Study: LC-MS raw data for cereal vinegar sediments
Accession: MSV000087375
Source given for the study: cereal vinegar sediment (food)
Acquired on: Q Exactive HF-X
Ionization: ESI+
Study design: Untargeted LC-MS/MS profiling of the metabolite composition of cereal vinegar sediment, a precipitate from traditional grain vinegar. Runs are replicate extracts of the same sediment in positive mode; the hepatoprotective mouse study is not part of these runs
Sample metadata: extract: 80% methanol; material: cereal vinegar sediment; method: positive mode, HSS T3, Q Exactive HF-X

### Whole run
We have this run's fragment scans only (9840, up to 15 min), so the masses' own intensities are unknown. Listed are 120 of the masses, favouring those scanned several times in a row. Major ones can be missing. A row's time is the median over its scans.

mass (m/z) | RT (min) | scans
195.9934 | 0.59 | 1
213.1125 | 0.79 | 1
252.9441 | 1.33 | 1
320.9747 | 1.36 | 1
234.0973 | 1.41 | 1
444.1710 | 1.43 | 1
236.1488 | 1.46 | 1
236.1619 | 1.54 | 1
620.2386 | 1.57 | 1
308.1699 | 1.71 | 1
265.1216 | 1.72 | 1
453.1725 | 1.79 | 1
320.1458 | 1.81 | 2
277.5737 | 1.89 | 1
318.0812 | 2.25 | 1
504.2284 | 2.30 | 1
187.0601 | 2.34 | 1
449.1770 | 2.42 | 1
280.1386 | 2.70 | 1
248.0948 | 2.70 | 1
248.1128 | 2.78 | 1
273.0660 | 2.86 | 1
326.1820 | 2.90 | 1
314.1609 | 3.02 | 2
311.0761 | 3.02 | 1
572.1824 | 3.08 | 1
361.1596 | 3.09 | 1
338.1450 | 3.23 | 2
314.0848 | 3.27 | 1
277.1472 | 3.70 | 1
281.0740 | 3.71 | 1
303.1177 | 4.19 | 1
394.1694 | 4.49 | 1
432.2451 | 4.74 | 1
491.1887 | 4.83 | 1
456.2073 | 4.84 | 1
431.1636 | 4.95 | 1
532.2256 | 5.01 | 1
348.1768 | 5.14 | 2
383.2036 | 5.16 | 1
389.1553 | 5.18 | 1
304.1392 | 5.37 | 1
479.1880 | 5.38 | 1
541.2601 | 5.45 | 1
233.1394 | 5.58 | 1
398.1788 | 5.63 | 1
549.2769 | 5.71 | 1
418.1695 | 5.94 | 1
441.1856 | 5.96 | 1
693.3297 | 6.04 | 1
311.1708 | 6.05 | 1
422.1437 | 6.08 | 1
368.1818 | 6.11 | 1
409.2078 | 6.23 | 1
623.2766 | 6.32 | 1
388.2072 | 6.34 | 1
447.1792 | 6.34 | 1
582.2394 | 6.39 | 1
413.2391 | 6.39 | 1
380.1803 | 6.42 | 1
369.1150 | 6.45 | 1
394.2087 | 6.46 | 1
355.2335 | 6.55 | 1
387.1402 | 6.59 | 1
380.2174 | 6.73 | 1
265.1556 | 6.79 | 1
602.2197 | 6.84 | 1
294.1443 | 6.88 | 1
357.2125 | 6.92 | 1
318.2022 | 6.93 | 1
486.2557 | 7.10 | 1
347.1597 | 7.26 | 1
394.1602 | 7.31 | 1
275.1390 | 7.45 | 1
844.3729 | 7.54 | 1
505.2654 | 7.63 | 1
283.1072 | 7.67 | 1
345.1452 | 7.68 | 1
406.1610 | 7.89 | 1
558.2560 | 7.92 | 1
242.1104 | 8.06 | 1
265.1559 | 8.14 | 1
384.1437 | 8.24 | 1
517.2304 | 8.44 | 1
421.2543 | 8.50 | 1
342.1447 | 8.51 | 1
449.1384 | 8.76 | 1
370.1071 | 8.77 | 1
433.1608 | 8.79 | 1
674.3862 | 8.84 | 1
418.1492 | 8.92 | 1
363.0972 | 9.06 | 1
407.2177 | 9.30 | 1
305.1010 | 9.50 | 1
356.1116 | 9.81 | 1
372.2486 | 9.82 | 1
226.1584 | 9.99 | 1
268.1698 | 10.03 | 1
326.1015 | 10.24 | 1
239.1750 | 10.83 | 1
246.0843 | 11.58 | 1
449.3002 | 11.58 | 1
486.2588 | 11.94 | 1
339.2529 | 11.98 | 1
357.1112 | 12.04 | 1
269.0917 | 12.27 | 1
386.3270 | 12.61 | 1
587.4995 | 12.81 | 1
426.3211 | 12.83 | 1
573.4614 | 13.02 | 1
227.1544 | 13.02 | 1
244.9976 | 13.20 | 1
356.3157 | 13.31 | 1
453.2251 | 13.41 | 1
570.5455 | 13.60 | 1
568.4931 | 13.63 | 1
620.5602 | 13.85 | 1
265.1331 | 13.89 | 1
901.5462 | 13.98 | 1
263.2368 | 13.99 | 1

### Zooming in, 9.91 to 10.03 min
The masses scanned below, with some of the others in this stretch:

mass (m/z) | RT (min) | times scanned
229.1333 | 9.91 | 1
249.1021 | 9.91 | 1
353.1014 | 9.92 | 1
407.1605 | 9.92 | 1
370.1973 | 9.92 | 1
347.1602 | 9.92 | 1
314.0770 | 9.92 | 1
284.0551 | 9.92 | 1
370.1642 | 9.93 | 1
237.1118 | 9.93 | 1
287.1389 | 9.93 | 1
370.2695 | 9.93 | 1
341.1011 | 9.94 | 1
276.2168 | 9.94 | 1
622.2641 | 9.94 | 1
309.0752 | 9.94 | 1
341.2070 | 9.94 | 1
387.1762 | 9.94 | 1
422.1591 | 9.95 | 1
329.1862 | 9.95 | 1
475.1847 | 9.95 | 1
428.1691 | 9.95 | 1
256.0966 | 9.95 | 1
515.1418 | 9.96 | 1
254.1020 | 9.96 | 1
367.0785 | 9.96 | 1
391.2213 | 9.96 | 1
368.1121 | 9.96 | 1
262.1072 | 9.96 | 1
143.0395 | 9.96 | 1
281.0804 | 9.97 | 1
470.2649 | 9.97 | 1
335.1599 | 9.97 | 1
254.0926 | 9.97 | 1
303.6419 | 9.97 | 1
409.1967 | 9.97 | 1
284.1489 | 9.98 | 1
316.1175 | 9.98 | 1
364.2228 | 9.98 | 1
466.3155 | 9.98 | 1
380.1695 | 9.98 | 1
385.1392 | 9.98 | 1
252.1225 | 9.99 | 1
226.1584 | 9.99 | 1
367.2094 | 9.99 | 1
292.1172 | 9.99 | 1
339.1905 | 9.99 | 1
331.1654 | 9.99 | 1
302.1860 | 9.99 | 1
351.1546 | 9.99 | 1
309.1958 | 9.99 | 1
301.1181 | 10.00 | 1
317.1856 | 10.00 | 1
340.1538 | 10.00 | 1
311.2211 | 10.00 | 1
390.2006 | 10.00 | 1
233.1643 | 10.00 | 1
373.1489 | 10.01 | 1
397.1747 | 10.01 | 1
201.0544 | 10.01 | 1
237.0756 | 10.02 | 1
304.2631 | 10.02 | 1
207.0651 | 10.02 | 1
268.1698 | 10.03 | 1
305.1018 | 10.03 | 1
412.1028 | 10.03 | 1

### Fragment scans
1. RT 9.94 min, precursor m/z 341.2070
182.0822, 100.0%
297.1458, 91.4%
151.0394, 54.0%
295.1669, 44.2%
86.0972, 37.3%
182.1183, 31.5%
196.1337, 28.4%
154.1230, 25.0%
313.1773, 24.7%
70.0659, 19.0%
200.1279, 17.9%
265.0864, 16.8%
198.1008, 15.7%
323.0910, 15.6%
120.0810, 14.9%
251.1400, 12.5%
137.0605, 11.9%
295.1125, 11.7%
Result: Likely formula C17H28N2O5 ([M+H]+, ion C17H29N2O5+).
Peaks:
70.0659: C4H8N+
86.0972: C5H12N+
120.0810: C8H10N+
137.0605: C8H9O2+
151.0394: C8H7O3+
154.1230: C9H16NO+
182.0822: C9H12NO3+
182.1183: C10H16NO2+
196.1337: C11H18NO2+
198.1008: C9H14N2O3+•
251.1400: C13H19N2O3+ (loss of C4H10O2)
295.1669: C15H23N2O4+ (loss of C2H6O)
297.1458: C14H21N2O5+ (loss of C3H8)
313.1773: C15H25N2O5+ (loss of C2H4)

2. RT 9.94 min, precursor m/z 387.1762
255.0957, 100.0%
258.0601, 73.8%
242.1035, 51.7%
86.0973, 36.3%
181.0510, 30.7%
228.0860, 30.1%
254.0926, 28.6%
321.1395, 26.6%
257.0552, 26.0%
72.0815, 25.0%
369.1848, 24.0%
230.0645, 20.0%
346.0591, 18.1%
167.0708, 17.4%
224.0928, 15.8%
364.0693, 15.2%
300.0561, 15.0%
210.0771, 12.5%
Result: By mass alone: 86.0973 C5H12N+, 72.0815 C4H10N+.

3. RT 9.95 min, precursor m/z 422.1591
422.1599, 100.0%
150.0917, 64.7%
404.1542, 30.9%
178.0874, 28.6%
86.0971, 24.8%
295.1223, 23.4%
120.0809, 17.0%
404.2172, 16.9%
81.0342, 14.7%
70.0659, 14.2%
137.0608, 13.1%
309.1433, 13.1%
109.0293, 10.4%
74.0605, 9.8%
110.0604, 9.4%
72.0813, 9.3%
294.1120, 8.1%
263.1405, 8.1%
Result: By mass alone: 150.0917 C9H12NO+, 137.0608 C8H9O2+, 120.0809 C8H10N+, 110.0604 C6H8NO+, 109.0293 C6H5O2+, 86.0971 C5H12N+, 81.0342 C5H5O+, 74.0605 C3H8NO+, 72.0813 C4H10N+, 70.0659 C4H8N+.

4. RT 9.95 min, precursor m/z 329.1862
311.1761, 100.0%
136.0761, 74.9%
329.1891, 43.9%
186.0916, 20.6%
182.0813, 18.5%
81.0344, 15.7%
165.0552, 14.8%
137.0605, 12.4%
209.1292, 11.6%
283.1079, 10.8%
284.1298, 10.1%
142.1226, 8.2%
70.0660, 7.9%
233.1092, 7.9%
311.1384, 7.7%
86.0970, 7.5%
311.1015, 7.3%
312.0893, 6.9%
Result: The ion is C19H25N2O3+.
Peaks:
70.0660: C4H8N+
81.0344: C5H5O+
86.0970: C5H12N+
136.0761: C8H10NO+
137.0605: C8H9O2+
142.1226: C8H16NO+
165.0552: C9H9O3+
182.0813: C9H12NO3+
186.0916: C12H12NO+
209.1292: C11H17N2O2+
233.1092: C16H13N2+
284.1298: C17H18NO3+ (loss of C2H7N)
311.1761: C19H23N2O2+ (loss of H2O)
329.1891: C19H25N2O3+ (precursor)

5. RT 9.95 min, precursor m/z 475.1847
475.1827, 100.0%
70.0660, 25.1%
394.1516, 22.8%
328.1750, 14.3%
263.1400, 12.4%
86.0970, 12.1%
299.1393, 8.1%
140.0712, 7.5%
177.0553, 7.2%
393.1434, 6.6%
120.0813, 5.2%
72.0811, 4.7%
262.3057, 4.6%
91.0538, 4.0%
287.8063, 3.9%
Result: By mass alone: 140.0712 C7H10NO2+, 120.0813 C8H10N+, 86.0970 C5H12N+, 72.0811 C4H10N+, 70.0660 C4H8N+.

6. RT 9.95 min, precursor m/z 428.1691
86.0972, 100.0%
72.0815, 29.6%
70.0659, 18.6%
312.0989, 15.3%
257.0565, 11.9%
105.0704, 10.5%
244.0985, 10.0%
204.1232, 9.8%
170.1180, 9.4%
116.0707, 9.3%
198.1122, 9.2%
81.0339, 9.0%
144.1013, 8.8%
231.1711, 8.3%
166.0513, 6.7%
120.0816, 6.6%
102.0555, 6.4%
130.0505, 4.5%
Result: By mass alone: 170.1180 C9H16NO2+, 120.0816 C8H10N+, 116.0707 C5H10NO2+, 105.0704 C8H9+, 102.0555 C4H8NO2+, 86.0972 C5H12N+, 81.0339 C5H5O+, 72.0815 C4H10N+, 70.0659 C4H8N+.

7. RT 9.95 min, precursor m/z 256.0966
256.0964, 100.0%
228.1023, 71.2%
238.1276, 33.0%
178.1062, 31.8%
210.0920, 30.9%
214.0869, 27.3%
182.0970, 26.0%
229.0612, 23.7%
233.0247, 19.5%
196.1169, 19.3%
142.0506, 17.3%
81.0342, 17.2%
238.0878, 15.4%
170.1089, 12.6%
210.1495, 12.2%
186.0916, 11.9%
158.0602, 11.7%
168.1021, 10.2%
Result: Neutral losses: CO to 228.1023, C2H2O to 214.0869, CH2O2 to 210.0920, C2H2O3 to 182.0970. By mass alone: 142.0506 C6H8NO3+, 81.0342 C5H5O+.

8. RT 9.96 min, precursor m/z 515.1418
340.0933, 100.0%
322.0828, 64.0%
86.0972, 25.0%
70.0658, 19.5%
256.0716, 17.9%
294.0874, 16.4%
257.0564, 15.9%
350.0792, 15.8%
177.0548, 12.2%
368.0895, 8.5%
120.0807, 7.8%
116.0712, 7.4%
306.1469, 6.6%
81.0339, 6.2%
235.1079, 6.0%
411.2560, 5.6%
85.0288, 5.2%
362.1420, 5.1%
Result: By mass alone: 116.0712 C5H10NO2+, 86.0972 C5H12N+, 85.0288 C4H5O2+, 81.0339 C5H5O+, 70.0658 C4H8N+.

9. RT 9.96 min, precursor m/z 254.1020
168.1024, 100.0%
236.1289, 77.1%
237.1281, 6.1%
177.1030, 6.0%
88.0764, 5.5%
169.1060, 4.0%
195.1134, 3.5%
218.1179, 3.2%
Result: Tentative composition C12H16NO5+. This ion alone may not settle the call.
Peaks:
88.0764: C4H10NO+
168.1024: C9H14NO2+ (loss of C3H2O3)

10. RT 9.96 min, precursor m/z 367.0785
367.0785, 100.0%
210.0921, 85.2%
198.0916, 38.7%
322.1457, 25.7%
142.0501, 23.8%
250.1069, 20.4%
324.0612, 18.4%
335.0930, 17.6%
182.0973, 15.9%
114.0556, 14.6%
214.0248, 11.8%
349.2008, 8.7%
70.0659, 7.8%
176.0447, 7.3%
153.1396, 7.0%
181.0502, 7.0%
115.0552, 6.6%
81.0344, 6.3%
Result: Tentative composition C18H16NaO7+. This ion alone may not settle the call.

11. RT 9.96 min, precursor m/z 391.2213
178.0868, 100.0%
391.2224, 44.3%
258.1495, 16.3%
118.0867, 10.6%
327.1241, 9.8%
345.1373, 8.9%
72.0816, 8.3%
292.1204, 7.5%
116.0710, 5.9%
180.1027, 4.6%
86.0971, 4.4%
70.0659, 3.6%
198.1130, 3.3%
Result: By mass alone: 118.0867 C5H12NO2+, 116.0710 C5H10NO2+, 72.0816 C4H10N+.

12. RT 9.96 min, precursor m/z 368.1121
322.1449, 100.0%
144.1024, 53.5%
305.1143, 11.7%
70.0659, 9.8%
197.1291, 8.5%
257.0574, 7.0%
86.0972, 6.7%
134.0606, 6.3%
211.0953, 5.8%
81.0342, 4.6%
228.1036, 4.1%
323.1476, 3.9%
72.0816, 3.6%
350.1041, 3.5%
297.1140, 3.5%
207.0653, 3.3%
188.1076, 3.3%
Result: By mass alone: 144.1024 C7H14NO2+, 86.0972 C5H12N+, 70.0659 C4H8N+.

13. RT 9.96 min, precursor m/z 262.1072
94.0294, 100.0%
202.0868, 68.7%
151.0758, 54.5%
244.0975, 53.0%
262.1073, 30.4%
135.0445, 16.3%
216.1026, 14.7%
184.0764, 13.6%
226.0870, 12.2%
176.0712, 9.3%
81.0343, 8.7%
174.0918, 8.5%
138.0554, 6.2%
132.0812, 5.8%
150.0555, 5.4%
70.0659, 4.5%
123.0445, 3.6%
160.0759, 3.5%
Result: Tentative composition C14H16NO4+. This ion alone may not settle the call.
Peaks:
70.0659: C4H8N+
81.0343: C5H5O+
94.0294: C5H4NO+
132.0812: C9H10N+
135.0445: C8H7O2+
138.0554: C7H8NO2+
150.0555: C8H8NO2+
151.0758: C9H11O2+
174.0918: C11H12NO+ (loss of C3H4O3)
176.0712: C10H10NO2+ (loss of C4H6O2)
184.0764: C12H10NO+ (loss of C2H6O3)
202.0868: C12H12NO2+ (loss of C2H4O2)
216.1026: C13H14NO2+ (loss of CH2O2)
226.0870: C14H12NO2+ (loss of 2 H2O)
244.0975: C14H14NO3+ (loss of H2O)
262.1073: C14H16NO4+ (precursor)

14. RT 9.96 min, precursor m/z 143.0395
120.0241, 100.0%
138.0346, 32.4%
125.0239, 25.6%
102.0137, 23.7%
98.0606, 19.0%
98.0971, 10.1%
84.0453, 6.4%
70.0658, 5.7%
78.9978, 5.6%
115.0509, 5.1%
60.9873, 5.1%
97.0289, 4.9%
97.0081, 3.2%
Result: By mass alone: 98.0606 C5H8NO+, 84.0453 C4H6NO+, 70.0658 C4H8N+.

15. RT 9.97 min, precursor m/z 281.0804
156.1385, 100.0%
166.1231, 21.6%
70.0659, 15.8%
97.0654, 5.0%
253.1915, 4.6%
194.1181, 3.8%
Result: By mass alone: 70.0659 C4H8N+.

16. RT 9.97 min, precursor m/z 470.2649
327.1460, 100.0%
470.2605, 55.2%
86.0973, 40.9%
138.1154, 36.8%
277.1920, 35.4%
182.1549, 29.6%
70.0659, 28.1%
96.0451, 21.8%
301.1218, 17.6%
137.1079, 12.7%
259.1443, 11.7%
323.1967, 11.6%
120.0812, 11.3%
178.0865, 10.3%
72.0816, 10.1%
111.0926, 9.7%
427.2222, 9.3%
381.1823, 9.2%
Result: By mass alone: 137.1079 C8H13N2+, 120.0812 C8H10N+, 111.0926 C6H11N2+, 96.0451 C5H6NO+, 86.0973 C5H12N+, 72.0816 C4H10N+, 70.0659 C4H8N+.

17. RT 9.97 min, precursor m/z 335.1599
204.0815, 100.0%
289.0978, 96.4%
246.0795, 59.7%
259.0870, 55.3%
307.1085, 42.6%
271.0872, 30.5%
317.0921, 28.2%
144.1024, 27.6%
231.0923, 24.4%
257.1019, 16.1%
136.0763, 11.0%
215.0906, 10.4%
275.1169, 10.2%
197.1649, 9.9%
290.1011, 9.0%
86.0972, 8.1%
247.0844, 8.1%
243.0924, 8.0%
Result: By mass alone: 144.1024 C7H14NO2+, 136.0763 C8H10NO+, 86.0972 C5H12N+.

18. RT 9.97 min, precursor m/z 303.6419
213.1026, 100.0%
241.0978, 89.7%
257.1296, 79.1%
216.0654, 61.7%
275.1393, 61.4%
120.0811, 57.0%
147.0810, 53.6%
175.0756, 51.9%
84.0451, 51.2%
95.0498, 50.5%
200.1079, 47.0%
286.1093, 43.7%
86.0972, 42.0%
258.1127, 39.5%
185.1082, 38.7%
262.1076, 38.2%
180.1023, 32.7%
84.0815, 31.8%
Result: By mass alone: 95.0498 C6H7O+, 86.0972 C5H12N+, 84.0815 C5H10N+, 84.0451 C4H6NO+.

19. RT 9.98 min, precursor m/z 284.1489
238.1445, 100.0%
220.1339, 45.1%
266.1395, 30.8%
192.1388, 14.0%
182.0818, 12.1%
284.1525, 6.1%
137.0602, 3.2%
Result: Likely formula C14H21NO5 ([M+H]+, ion C14H22NO5+). Likely class: Carboxylic acids and derivatives.
Peaks:
182.0818: C9H12NO3+
192.1388: C12H18NO+ (loss of C2H4O4)
220.1339: C13H18NO2+ (loss of CH2O2 + H2O)
238.1445: C13H20NO3+ (loss of CH2O2)
266.1395: C14H20NO4+ (loss of H2O)
284.1525: C14H22NO5+ (precursor)

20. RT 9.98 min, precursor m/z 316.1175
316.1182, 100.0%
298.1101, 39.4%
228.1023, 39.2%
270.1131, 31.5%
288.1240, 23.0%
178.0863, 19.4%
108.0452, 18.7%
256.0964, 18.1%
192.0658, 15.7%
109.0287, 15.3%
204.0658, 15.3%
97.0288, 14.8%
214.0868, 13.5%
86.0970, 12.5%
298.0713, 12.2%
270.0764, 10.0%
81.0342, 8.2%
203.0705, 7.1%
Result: The ion is C17H18NO5+.
Peaks:
81.0342: C5H5O+
86.0970: C5H12N+
97.0288: C5H5O2+
108.0452: C6H6NO+
109.0287: C6H5O2+
178.0863: C10H12NO2+
192.0658: C10H10NO3+
203.0705: C12H11O3+
204.0658: C11H10NO3+
214.0868: C13H12NO2+
228.1023: C14H14NO2+ (loss of C3H4O3)
270.0764: C15H12NO4+ (loss of C2H6O)
270.1131: C16H16NO3+ (loss of CH2O2)
288.1240: C16H18NO4+ (loss of CO)
316.1182: C17H18NO5+ (precursor)

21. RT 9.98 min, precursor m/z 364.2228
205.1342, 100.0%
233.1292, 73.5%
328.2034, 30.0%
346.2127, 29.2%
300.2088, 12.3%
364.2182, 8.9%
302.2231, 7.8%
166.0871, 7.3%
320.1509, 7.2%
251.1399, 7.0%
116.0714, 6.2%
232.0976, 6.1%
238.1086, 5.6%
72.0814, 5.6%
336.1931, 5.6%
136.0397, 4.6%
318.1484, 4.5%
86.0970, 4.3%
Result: Likely formula C19H29N3O4 ([M+H]+, ion C19H30N3O4+).
Peaks:
72.0814: C4H10N+
86.0970: C5H12N+
116.0714: C5H10NO2+
136.0397: C7H6NO2+
166.0871: C9H12NO2+
205.1342: C12H17N2O+
232.0976: C13H14NO3+
233.1292: C13H17N2O2+
238.1086: C12H16NO4+
251.1399: C13H19N2O3+
300.2088: C18H26N3O+ (loss of CH2O2 + H2O)
302.2231: C18H28N3O+ (loss of CH2O3)
328.2034: C19H26N3O2+ (loss of 2 H2O)
336.1931: C17H26N3O4+ (loss of C2H4)

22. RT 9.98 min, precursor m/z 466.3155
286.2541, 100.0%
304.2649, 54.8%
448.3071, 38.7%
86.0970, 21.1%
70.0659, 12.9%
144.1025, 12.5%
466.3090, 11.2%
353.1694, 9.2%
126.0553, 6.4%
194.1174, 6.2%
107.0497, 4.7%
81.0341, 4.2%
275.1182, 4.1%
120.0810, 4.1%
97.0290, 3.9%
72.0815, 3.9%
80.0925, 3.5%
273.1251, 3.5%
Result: The ion is C26H44NO6+.
Peaks:
70.0659: C4H8N+
81.0341: C5H5O+
86.0970: C5H12N+
107.0497: C7H7O+
120.0810: C8H10N+
126.0553: C6H8NO2+
144.1025: C7H14NO2+
286.2541: C20H32N+
304.2649: C20H34NO+
448.3071: C26H42NO5+ (loss of H2O)

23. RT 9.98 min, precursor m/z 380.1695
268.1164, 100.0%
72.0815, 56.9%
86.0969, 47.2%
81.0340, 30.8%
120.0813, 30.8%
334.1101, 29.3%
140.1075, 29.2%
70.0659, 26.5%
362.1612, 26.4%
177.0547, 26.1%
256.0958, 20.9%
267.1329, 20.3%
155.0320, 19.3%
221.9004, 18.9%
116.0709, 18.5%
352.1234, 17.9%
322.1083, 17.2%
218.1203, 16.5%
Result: Neutral losses: H2O to 362.1612. By mass alone: 140.1075 C8H14NO+, 120.0813 C8H10N+, 116.0709 C5H10NO2+, 86.0969 C5H12N+, 81.0340 C5H5O+, 72.0815 C4H10N+, 70.0659 C4H8N+.

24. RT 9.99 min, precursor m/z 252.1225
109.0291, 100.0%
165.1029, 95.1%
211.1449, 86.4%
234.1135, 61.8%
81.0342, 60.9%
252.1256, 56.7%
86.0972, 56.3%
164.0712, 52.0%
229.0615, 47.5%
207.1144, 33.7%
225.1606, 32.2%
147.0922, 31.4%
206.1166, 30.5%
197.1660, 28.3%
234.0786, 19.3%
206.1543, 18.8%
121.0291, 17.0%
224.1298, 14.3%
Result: The ion is C13H18NO4+.
Peaks:
81.0342: C5H5O+
86.0972: C5H12N+
109.0291: C6H5O2+
121.0291: C7H5O2+
164.0712: C9H10NO2+ (loss of C4H8O2)
224.1298: C12H18NO3+ (loss of CO)
234.1135: C13H16NO3+ (loss of H2O)
252.1256: C13H18NO4+ (precursor)

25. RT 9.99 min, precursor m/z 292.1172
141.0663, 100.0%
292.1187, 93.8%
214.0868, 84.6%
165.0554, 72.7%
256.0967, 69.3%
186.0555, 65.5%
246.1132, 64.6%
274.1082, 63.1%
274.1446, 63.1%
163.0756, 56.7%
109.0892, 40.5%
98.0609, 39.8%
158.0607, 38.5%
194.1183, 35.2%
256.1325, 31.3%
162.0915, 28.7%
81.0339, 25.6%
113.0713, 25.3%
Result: Reads as calcium adduct ion (CaC9H22N3O5+).

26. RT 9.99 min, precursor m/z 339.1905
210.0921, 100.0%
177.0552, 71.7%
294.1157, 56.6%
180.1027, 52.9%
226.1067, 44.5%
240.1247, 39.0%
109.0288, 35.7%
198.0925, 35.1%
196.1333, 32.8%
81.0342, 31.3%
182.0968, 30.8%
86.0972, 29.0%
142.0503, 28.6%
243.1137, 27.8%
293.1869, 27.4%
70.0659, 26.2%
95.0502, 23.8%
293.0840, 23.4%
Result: Neutral losses: CH2O2 to 293.1869. By mass alone: 142.0503 C6H8NO3+, 109.0288 C6H5O2+, 86.0972 C5H12N+, 81.0342 C5H5O+, 70.0659 C4H8N+.

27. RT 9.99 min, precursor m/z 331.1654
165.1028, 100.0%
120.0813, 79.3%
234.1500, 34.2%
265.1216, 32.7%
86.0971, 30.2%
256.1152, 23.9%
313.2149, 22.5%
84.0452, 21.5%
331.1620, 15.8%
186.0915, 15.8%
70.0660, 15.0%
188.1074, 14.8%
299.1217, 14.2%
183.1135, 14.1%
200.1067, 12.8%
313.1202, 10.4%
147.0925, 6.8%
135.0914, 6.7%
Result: Likely formula C18H22N2O4 ([M+H]+, ion C18H23N2O4+).
Peaks:
70.0660: C4H8N+
84.0452: C4H6NO+
86.0971: C5H12N+
120.0813: C8H10N+
135.0914: C8H11N2+
147.0925: C9H11N2+
165.1028: C9H13N2O+
183.1135: C9H15N2O2+
186.0915: C12H12NO+
188.1074: C12H14NO+
234.1500: C14H20NO2+ (loss of C4H3NO2)

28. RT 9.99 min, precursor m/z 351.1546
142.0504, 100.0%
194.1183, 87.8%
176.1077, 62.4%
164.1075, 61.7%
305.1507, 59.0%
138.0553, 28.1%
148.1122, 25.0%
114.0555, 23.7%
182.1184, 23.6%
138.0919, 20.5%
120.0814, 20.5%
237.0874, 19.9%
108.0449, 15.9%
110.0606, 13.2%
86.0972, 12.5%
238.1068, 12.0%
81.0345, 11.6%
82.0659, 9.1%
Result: Tentative composition C17H23N2O6+.
Peaks:
81.0345: C5H5O+
82.0659: C5H8N+
86.0972: C5H12N+
108.0449: C6H6NO+
110.0606: C6H8NO+
114.0555: C5H8NO2+
120.0814: C8H10N+
138.0553: C7H8NO2+
138.0919: C8H12NO+
142.0504: C6H8NO3+
148.1122: C10H14N+
164.1075: C10H14NO+
176.1077: C11H14NO+
182.1184: C10H16NO2+
194.1183: C11H16NO2+
237.0874: C11H13N2O4+
305.1507: C16H21N2O4+ (loss of CH2O2)

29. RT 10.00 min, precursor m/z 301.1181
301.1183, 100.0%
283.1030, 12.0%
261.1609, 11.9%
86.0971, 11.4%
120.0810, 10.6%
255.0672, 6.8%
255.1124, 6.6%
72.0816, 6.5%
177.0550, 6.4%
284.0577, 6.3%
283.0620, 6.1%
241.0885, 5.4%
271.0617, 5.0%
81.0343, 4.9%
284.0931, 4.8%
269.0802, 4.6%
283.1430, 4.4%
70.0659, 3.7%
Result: Tentative composition C16H17N2O4+.

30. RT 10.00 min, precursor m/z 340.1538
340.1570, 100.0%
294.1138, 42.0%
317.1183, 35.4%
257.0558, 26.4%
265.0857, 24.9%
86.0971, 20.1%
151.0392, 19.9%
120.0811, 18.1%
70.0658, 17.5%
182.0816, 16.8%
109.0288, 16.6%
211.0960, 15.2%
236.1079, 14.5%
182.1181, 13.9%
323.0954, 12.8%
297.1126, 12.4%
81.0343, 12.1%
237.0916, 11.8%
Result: Neutral losses: C2H6O to 294.1138. By mass alone: 120.0811 C8H10N+, 109.0288 C6H5O2+, 86.0971 C5H12N+, 81.0343 C5H5O+, 70.0658 C4H8N+.

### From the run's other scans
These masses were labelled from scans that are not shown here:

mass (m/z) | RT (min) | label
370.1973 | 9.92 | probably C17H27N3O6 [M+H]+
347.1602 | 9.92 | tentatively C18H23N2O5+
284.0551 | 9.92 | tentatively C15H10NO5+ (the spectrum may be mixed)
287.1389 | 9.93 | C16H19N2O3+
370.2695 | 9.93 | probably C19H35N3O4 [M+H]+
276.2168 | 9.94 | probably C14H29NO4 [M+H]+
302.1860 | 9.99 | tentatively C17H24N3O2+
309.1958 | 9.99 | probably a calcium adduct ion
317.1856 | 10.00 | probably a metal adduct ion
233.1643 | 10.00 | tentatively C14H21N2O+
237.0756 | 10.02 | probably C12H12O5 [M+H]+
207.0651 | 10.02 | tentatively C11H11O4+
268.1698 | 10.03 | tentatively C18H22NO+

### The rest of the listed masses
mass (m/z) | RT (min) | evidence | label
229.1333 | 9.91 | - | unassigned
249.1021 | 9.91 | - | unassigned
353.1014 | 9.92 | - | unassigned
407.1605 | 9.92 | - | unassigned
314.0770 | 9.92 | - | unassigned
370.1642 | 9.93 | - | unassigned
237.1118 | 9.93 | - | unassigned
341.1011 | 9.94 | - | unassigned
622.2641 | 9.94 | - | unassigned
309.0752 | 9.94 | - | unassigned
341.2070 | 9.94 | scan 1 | probably C17H28N2O5 [M+H]+
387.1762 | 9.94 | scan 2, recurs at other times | unassigned (perhaps background, or a peak's tail)
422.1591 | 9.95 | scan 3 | unassigned
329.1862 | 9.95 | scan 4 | C19H25N2O3+
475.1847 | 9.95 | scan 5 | unassigned
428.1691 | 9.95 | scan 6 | unassigned
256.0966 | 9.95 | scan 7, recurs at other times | unassigned (perhaps background, or a peak's tail)
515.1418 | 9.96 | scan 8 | unassigned
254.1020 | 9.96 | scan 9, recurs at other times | tentatively C12H16NO5+ (perhaps background, or a peak's tail)
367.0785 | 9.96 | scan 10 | tentatively C18H16NaO7+
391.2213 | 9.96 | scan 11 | unassigned
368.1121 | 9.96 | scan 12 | unassigned
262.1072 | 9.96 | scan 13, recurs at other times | tentatively C14H16NO4+ (perhaps background, or a peak's tail)
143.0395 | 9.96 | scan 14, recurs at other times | unassigned (perhaps background, or a peak's tail)
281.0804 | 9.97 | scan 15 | unassigned
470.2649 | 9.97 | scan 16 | unassigned
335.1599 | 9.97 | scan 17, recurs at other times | unassigned (perhaps background, or a peak's tail)
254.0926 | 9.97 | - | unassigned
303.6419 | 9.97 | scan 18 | unassigned
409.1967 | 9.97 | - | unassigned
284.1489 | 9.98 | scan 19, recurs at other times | probably C14H21NO5 [M+H]+ (perhaps background, or a peak's tail)
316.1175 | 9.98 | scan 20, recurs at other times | C17H18NO5+ (perhaps background, or a peak's tail)
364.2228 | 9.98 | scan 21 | probably C19H29N3O4 [M+H]+
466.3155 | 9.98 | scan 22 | C26H44NO6+
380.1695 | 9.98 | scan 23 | unassigned
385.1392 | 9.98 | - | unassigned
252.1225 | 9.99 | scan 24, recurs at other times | C13H18NO4+ (perhaps background, or a peak's tail)
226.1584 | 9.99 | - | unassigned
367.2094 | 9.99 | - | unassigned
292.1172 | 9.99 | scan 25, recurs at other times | probably a calcium adduct ion (perhaps background, or a peak's tail)
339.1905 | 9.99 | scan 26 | unassigned
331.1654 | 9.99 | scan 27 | probably C18H22N2O4 [M+H]+
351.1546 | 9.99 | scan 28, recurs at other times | tentatively C17H23N2O6+ (perhaps background, or a peak's tail)
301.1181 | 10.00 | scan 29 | tentatively C16H17N2O4+
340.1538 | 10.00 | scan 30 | unassigned
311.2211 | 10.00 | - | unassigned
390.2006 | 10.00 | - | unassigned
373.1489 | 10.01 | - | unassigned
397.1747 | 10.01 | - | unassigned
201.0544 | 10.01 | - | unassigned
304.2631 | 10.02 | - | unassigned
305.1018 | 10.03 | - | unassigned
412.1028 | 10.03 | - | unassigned